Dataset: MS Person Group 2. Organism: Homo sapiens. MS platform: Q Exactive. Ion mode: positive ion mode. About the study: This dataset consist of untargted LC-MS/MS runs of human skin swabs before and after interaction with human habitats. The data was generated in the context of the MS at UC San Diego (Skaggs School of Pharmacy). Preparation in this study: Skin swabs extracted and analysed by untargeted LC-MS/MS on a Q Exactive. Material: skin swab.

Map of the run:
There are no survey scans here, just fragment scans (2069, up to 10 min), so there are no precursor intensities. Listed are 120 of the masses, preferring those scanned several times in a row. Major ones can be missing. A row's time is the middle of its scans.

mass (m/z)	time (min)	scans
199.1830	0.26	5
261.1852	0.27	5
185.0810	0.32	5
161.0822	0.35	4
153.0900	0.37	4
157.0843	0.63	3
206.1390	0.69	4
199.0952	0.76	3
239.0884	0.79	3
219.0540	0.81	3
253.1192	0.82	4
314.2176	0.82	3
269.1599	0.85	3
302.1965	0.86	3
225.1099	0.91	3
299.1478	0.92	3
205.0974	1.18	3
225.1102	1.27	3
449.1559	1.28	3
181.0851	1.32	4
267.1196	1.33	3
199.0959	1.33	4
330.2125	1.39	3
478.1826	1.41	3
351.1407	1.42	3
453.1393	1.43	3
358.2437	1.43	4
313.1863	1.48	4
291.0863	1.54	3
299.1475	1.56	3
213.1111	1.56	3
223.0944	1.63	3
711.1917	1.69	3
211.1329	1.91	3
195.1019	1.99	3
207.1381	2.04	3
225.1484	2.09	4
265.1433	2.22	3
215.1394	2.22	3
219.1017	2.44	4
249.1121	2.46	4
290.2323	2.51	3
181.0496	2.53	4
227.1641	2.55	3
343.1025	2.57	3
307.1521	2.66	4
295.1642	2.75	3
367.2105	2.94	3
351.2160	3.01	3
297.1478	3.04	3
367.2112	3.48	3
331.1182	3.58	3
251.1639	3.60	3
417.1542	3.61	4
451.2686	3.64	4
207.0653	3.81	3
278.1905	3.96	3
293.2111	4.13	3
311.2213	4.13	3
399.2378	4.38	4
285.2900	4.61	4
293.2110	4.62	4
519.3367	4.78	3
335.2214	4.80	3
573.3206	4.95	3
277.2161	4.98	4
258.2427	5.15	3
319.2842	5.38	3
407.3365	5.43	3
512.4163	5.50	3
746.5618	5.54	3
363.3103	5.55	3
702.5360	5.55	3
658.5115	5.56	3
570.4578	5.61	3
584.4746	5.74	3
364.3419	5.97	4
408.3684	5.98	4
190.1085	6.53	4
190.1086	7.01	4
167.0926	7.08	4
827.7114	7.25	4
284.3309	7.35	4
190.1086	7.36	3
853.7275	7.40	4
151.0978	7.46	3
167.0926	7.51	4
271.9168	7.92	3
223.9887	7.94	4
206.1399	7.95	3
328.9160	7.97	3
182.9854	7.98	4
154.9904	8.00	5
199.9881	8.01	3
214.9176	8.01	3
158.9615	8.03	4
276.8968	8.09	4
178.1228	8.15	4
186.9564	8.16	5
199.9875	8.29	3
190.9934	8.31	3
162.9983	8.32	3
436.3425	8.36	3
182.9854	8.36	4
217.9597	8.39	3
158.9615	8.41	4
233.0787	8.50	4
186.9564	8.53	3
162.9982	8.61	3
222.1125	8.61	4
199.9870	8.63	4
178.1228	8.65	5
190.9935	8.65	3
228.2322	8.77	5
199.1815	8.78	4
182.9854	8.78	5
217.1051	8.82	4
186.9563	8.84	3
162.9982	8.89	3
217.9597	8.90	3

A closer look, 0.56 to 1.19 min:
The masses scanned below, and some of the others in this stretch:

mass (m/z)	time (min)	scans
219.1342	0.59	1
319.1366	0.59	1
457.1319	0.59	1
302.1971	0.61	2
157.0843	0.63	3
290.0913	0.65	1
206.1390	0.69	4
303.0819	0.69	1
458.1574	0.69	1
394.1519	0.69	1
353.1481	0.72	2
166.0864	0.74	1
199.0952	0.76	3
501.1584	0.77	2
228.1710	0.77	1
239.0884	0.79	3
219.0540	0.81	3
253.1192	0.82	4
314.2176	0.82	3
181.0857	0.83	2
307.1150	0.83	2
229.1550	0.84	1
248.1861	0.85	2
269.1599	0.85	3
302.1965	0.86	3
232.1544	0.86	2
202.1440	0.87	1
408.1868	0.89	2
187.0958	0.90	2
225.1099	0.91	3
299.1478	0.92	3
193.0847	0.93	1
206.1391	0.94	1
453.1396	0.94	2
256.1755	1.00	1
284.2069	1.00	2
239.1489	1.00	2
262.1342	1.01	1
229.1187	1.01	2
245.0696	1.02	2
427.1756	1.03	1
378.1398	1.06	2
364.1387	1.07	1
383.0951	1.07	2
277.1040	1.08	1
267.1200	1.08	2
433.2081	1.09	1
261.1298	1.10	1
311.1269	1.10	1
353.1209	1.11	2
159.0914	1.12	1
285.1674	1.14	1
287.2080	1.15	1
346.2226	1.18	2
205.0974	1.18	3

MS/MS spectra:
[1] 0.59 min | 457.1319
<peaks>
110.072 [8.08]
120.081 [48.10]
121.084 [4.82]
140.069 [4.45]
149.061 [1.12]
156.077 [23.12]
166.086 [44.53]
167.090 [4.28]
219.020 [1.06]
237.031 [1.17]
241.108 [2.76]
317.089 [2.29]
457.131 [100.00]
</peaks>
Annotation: Small ions: 156.077 C6H10N3O2+, 120.081 C8H10N+, 110.072 C5H8N3+. Possible markers: 120.081 (phenylalanine immonium), 110.072 (histidine immonium).

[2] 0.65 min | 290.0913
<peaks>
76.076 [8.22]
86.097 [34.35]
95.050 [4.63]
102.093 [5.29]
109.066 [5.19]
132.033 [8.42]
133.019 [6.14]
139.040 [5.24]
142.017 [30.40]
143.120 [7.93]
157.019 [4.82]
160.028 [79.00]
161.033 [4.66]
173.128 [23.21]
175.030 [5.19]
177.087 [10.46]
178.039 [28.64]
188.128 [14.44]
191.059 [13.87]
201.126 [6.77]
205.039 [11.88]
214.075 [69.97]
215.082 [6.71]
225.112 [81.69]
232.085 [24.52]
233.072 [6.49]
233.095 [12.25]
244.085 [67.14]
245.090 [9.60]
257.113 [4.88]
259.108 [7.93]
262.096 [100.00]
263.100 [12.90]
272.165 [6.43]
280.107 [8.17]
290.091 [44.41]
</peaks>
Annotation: Likely metal adduct ion.

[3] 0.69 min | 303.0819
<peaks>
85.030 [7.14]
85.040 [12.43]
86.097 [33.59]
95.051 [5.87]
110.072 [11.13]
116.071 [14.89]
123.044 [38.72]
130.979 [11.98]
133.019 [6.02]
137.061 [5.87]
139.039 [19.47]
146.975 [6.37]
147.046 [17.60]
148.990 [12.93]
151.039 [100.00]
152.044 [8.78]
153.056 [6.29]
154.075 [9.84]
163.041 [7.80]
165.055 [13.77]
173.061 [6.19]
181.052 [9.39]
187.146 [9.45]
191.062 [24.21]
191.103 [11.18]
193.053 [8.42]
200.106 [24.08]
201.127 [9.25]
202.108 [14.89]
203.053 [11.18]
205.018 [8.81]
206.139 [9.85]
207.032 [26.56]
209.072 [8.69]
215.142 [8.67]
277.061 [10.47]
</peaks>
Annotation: Small ions: 139.039 C7H7O3+, 123.044 C7H7O2+, 116.071 C5H10NO2+, 110.072 C5H8N3+, 86.097 C5H12N+, 85.040 C3H5N2O+. Possible markers: 86.097 (leucine or isoleucine immonium).

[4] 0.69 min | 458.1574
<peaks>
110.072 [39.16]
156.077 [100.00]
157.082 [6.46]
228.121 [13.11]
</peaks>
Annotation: Small ions: 156.077 C6H10N3O2+, 110.072 C5H8N3+. Possible markers: 110.072 (histidine immonium).

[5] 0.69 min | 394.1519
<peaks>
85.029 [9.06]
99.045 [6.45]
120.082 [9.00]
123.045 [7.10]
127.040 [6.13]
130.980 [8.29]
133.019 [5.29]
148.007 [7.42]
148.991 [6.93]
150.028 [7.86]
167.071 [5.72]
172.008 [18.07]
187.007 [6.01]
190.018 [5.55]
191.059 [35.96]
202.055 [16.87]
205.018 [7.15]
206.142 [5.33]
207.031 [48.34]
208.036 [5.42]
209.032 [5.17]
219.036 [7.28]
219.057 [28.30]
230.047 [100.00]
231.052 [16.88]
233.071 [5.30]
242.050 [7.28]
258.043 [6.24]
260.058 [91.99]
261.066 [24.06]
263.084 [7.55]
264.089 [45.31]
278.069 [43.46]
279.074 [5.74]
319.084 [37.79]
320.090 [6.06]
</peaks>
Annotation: Small ions: 167.071 C9H11O3+, 127.040 C6H7O3+.

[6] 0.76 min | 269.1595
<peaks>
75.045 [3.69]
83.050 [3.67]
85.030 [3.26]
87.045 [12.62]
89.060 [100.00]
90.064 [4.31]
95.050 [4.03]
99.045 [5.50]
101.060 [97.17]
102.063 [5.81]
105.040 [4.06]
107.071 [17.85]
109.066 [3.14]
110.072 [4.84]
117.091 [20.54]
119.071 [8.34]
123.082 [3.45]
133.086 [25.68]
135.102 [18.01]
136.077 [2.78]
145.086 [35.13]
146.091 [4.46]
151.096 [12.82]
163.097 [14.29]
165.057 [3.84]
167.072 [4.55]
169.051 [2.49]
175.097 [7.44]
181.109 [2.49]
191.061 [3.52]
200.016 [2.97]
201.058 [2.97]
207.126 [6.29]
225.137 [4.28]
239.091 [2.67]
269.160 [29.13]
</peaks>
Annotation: C11H25O7+; most likely C11H24O7 as [M+H]+. No structure assigned.
Chance of each structure for C11H24O7 [M+H]+: OCCOCCOCCOCC(O)COCCO (in silico), p=0.09; 1,3-bis[2-(2-hydroxyethoxy)ethoxy]propan-2-ol, OCCOCCOCC(O)COCCOCCO, p=0.07; not listed, p=0.84
Peaks: m/z 87.045 C4H7O2+; m/z 89.060 C4H9O2+; m/z 99.045 C5H7O2+; m/z 101.060 C5H9O2+; m/z 107.071 C4H11O3+; m/z 117.091 C6H13O2+; m/z 119.071 C5H11O3+; m/z 133.086 C6H13O3+; m/z 135.102 C6H15O3+; m/z 145.086 C7H13O3+; m/z 151.096 C6H15O4+; m/z 163.097 C7H15O4+; m/z 175.097 C8H15O4+; m/z 269.160 C11H25O7+ (precursor)

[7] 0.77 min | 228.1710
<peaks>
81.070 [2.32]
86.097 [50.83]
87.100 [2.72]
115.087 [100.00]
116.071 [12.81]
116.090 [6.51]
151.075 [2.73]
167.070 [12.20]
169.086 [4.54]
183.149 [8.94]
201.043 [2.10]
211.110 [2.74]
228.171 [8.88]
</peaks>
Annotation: Tentative composition C11H22N3O2+.
Peaks: m/z 86.097 C5H12N+; m/z 115.087 C5H11N2O+; m/z 116.071 C5H10NO2+; m/z 183.149 C10H19N2O+ loss of CH3NO; m/z 228.171 C11H22N3O2+ (precursor)

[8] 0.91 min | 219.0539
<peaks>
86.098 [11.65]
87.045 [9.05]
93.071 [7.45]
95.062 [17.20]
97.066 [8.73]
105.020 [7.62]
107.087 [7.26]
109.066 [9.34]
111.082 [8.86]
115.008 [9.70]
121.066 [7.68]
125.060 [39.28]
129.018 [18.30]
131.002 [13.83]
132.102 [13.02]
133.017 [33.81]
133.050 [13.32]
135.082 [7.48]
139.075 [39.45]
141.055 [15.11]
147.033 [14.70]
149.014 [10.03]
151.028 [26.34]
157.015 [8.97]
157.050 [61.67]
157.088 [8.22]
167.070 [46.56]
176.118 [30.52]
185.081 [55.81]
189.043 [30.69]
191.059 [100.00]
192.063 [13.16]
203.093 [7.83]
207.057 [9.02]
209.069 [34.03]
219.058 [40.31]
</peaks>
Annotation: Losses from the precursor: CO to 191.059, CH2O to 189.043. Small ions: 141.055 C7H9O3+, 125.060 C7H9O2+.

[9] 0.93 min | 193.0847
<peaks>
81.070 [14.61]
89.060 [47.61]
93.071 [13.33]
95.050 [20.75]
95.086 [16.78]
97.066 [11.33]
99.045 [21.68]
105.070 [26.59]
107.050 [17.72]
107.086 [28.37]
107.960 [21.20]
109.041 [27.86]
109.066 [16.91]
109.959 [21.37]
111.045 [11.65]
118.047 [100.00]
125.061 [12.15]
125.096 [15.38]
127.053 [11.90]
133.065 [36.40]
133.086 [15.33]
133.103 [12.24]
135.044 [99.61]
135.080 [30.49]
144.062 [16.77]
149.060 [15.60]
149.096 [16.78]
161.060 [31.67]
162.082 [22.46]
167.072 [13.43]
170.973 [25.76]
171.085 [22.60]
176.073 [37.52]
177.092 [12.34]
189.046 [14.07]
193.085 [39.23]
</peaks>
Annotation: Losses from the precursor: CH4O to 161.060, CO2 to 149.096. Small ions: 149.096 C10H13O+, 135.080 C9H11O+, 125.096 C8H13O+, 107.086 C8H11+, 107.050 C7H7O+, 105.070 C8H9+, 99.045 C5H7O2+, 95.086 C7H11+, 95.050 C6H7O+, 89.060 C4H9O2+, 81.070 C6H9+. Possible markers: 89.060 (polyethylene glycol unit).

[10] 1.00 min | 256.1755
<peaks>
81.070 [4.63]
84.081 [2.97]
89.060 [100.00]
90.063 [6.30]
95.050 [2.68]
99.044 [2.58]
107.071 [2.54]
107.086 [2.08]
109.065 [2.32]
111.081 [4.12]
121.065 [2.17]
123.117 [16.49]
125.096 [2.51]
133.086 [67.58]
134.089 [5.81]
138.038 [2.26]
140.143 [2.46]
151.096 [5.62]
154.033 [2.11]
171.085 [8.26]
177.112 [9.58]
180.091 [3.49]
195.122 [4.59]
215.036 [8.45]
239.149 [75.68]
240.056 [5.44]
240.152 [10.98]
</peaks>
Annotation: [M+NH4]+ of C10H22O6, probably pentaethylene glycol, OCCOCCOCCOCCOCCO.
Chance of each structure for C10H22O6 [M+NH4]+: pentaethylene glycol, OCCOCCOCCOCCOCCO, p=0.79; not listed, p=0.21
Peaks: m/z 81.070 C6H9+; m/z 89.060 C4H9O2+ (*CCOCCO); m/z 111.081 C7H11O+; m/z 123.117 C9H15+; m/z 133.086 C6H13O3+ (*CCOCCOCCO); m/z 151.096 C6H15O4+ (*OCCOCCOCCO); m/z 177.112 C8H17O4+ (*CCOCCOCCOCCO); m/z 195.122 C8H19O5+ (*OCCOCCOCCOCCO); m/z 239.149 C10H23O6+ loss of NH3

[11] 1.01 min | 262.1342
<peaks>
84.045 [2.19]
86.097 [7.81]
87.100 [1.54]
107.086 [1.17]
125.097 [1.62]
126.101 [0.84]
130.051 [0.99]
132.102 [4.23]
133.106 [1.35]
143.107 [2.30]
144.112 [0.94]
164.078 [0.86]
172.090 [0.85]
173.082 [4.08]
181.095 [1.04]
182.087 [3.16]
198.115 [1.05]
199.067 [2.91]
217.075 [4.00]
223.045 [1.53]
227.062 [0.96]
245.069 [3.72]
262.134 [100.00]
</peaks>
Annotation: Small ions: 125.097 C8H13O+, 107.086 C8H11+, 86.097 C5H12N+, 84.045 C4H6NO+. Possible markers: 86.097 (leucine or isoleucine immonium), 84.045 (glutamate or glutamine fragment).

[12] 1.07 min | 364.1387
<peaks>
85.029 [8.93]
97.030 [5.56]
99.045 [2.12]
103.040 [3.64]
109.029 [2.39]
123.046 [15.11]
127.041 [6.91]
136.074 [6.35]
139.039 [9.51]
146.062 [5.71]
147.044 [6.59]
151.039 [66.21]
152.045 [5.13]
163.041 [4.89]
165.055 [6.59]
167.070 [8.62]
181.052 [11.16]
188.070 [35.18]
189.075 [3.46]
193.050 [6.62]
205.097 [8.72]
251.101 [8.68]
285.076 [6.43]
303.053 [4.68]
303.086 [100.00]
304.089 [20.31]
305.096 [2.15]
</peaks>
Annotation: Tentative composition C18H22NO7+.
Peaks: m/z 85.029 C4H5O2+; m/z 139.039 C7H7O3+; m/z 147.044 C9H7O2+; m/z 151.039 C8H7O3+; m/z 165.055 C9H9O3+; m/z 167.070 C9H11O3+; m/z 181.052 C12H7NO+•; m/z 188.070 C11H10NO2+; m/z 193.050 C10H9O4+; m/z 285.076 C16H13O5+; m/z 303.086 C16H15O6+ loss of C2H7NO

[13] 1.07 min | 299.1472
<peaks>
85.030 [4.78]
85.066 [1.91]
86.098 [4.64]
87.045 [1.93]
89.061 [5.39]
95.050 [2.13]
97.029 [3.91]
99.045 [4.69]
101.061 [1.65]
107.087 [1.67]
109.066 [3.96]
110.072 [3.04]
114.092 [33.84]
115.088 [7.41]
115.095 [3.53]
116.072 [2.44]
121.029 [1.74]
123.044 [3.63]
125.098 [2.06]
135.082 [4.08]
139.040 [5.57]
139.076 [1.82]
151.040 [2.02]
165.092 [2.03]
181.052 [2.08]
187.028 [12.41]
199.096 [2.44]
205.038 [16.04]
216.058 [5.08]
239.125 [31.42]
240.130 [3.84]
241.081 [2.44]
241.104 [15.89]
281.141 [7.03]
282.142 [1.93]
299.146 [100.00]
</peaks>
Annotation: Losses from the precursor: C2H4O2 to 239.125. Small ions: 114.092 C6H12NO+.

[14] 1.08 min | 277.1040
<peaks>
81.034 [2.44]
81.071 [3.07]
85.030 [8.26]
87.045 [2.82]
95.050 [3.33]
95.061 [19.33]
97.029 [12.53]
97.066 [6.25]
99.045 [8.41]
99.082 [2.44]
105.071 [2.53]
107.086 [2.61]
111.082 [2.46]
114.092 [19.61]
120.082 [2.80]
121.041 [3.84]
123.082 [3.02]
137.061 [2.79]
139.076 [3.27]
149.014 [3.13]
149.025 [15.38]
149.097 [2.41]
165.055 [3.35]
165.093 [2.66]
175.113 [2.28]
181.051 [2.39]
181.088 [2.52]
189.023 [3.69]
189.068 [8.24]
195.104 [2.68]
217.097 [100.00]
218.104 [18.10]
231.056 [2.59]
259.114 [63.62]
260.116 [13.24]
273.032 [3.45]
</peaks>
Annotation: Comes out with scan 10, and the two masses fit one molecule, C10H22O6, as [M+NH4]+ there and [M+K]+ here. Going by this scan only: Small ions: 114.092 C6H12NO+, 97.029 C5H5O2+, 95.061 C5H7N2+.

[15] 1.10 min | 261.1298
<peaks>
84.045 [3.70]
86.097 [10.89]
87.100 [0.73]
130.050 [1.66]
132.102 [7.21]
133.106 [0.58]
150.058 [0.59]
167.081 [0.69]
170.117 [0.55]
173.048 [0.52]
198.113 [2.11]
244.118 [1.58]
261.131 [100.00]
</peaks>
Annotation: Unassigned.

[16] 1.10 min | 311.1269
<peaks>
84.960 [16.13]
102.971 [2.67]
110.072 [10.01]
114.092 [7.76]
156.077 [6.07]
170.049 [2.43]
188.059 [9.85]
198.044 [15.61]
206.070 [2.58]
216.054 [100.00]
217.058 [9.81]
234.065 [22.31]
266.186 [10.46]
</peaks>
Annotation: Small ions: 156.077 C6H10N3O2+, 114.092 C6H12NO+, 110.072 C5H8N3+. Tentative formulas, best first: C14H20ClN4O2+, score 0.11.

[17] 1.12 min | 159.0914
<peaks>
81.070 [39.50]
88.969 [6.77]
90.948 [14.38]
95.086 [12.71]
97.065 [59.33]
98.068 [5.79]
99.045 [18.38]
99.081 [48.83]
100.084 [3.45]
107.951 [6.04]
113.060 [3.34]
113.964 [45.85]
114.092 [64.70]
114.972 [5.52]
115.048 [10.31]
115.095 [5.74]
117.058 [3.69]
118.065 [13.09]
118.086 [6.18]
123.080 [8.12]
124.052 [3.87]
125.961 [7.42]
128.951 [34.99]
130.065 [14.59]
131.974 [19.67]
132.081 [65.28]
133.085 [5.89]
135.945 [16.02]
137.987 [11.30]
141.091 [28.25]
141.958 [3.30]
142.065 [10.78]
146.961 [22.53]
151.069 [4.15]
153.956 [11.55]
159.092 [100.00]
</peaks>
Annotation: Tentative composition C10H11N2+. A better scan would help confirm this. Much of the strong signal is not assigned to this ion.

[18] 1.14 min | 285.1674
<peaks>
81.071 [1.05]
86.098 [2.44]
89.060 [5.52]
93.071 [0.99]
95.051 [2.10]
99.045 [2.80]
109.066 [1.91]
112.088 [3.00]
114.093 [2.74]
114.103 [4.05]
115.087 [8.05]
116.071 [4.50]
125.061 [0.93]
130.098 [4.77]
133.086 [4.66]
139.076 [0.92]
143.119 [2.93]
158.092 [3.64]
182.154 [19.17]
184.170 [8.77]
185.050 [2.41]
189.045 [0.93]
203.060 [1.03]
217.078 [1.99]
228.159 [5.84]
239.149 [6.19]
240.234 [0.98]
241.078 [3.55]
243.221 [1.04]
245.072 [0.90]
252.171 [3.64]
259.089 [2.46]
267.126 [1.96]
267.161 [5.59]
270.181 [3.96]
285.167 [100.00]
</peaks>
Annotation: Small ions: 158.092 C6H12N3O2+, 133.086 C6H13O3+, 130.098 C5H12N3O+, 115.087 C5H11N2O+, 114.103 C5H12N3+, 89.060 C4H9O2+. Possible markers: 133.086 (polyethylene glycol unit), 89.060 (polyethylene glycol unit).

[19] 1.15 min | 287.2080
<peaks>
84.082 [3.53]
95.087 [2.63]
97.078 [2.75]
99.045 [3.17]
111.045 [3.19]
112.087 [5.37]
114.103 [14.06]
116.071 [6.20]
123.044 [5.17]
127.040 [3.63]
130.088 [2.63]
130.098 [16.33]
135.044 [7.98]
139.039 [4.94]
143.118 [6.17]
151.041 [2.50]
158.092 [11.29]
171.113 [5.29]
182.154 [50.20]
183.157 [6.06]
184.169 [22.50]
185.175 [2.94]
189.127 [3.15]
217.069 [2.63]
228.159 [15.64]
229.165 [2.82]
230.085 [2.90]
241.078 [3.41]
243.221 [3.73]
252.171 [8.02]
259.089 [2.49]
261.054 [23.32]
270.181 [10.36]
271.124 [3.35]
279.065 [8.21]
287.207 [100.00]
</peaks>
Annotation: Losses from the precursor: NH3 to 270.181, H2O + NH3 to 252.171. Small ions: 171.113 C8H15N2O2+, 158.092 C6H12N3O2+, 143.118 C7H15N2O+, 130.098 C5H12N3O+, 116.071 C5H10NO2+, 114.103 C5H12N3+, 112.087 C5H10N3+.

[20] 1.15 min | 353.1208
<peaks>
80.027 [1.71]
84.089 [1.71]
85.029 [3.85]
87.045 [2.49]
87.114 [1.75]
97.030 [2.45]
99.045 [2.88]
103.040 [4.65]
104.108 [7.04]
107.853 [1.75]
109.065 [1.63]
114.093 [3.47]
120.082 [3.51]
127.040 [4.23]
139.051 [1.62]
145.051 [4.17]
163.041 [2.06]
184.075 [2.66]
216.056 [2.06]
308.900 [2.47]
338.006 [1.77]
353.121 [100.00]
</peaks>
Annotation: Small ions: 145.051 C7H5N4+, 139.051 C6H7N2O2+, 109.065 C7H9O+, 103.040 C4H7O3+.

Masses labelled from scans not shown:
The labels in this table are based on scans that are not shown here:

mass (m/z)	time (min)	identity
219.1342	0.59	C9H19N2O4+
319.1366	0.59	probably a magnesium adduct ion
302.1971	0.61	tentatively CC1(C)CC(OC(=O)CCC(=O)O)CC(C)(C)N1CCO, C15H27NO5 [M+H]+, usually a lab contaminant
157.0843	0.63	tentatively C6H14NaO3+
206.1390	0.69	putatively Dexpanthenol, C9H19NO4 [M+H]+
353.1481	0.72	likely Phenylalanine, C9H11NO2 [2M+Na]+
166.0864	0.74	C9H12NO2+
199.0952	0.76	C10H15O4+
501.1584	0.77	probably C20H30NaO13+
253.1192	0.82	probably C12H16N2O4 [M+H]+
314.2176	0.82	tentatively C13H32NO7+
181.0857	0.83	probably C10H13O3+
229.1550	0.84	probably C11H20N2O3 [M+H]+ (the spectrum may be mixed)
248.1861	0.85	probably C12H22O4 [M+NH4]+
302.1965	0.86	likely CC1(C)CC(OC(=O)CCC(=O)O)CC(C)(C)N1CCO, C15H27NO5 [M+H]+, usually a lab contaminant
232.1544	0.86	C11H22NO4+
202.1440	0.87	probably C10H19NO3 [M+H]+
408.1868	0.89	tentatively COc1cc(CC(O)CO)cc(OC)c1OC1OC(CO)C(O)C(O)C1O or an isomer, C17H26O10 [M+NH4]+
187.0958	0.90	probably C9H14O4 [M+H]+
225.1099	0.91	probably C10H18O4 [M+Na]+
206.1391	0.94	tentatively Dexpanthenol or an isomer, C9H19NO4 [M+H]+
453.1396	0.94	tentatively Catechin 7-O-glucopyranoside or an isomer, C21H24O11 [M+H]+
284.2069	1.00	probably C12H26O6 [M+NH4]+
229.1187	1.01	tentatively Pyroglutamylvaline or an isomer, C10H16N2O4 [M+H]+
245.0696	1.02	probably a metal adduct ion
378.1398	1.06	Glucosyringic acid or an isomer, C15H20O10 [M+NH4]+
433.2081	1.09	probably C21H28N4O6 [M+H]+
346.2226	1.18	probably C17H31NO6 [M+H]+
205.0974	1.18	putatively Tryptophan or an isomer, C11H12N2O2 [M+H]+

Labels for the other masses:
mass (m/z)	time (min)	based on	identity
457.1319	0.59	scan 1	no label
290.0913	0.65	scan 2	probably a metal adduct ion
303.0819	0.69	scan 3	no label
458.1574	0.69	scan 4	no label
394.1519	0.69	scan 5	no label
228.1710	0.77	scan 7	tentatively C11H22N3O2+
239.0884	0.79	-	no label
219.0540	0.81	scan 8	no label
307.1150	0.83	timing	probably [M+K]+ of the molecule that gives 269.1599 (C11H24O7)
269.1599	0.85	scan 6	probably C11H24O7 [M+H]+
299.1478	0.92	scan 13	no label
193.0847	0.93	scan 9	no label
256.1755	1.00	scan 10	likely pentaethylene glycol, C10H22O6 [M+NH4]+, usually a lab contaminant
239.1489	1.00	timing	probably [M+H]+ of the molecule that gives 256.1755 (likely pentaethylene glycol), usually a lab contaminant
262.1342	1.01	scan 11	no label
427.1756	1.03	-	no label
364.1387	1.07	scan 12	tentatively C18H22NO7+
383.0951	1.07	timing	probably [M+Na]+ of the molecule that gives 378.1398 (Glucosyringic acid or an isomer)
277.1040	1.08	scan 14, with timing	probably [M+K]+ of the molecule that gives 256.1755 (likely pentaethylene glycol), usually a lab contaminant
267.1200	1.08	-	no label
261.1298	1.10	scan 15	no label
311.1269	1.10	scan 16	no label
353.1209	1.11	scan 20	no label
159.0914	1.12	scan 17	tentatively C10H11N2+ (the spectrum may be mixed)
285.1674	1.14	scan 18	no label
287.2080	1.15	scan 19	no label

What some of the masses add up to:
- At 0.85 min, 2 masses probably come from one molecule, C11H24O7: 269.1599 [M+H]+ and 307.1150 [M+K]+.
- At 1.00 min, 3 masses probably come from one molecule, likely pentaethylene glycol (C10H22O6), usually a lab contaminant: 256.1755 [M+NH4]+, 239.1489 [M+H]+ and 277.1040 [M+K]+.
- At 1.06 min, 2 masses probably come from one molecule, Glucosyringic acid or an isomer (C15H20O10): 378.1398 [M+NH4]+ and 383.0951 [M+Na]+.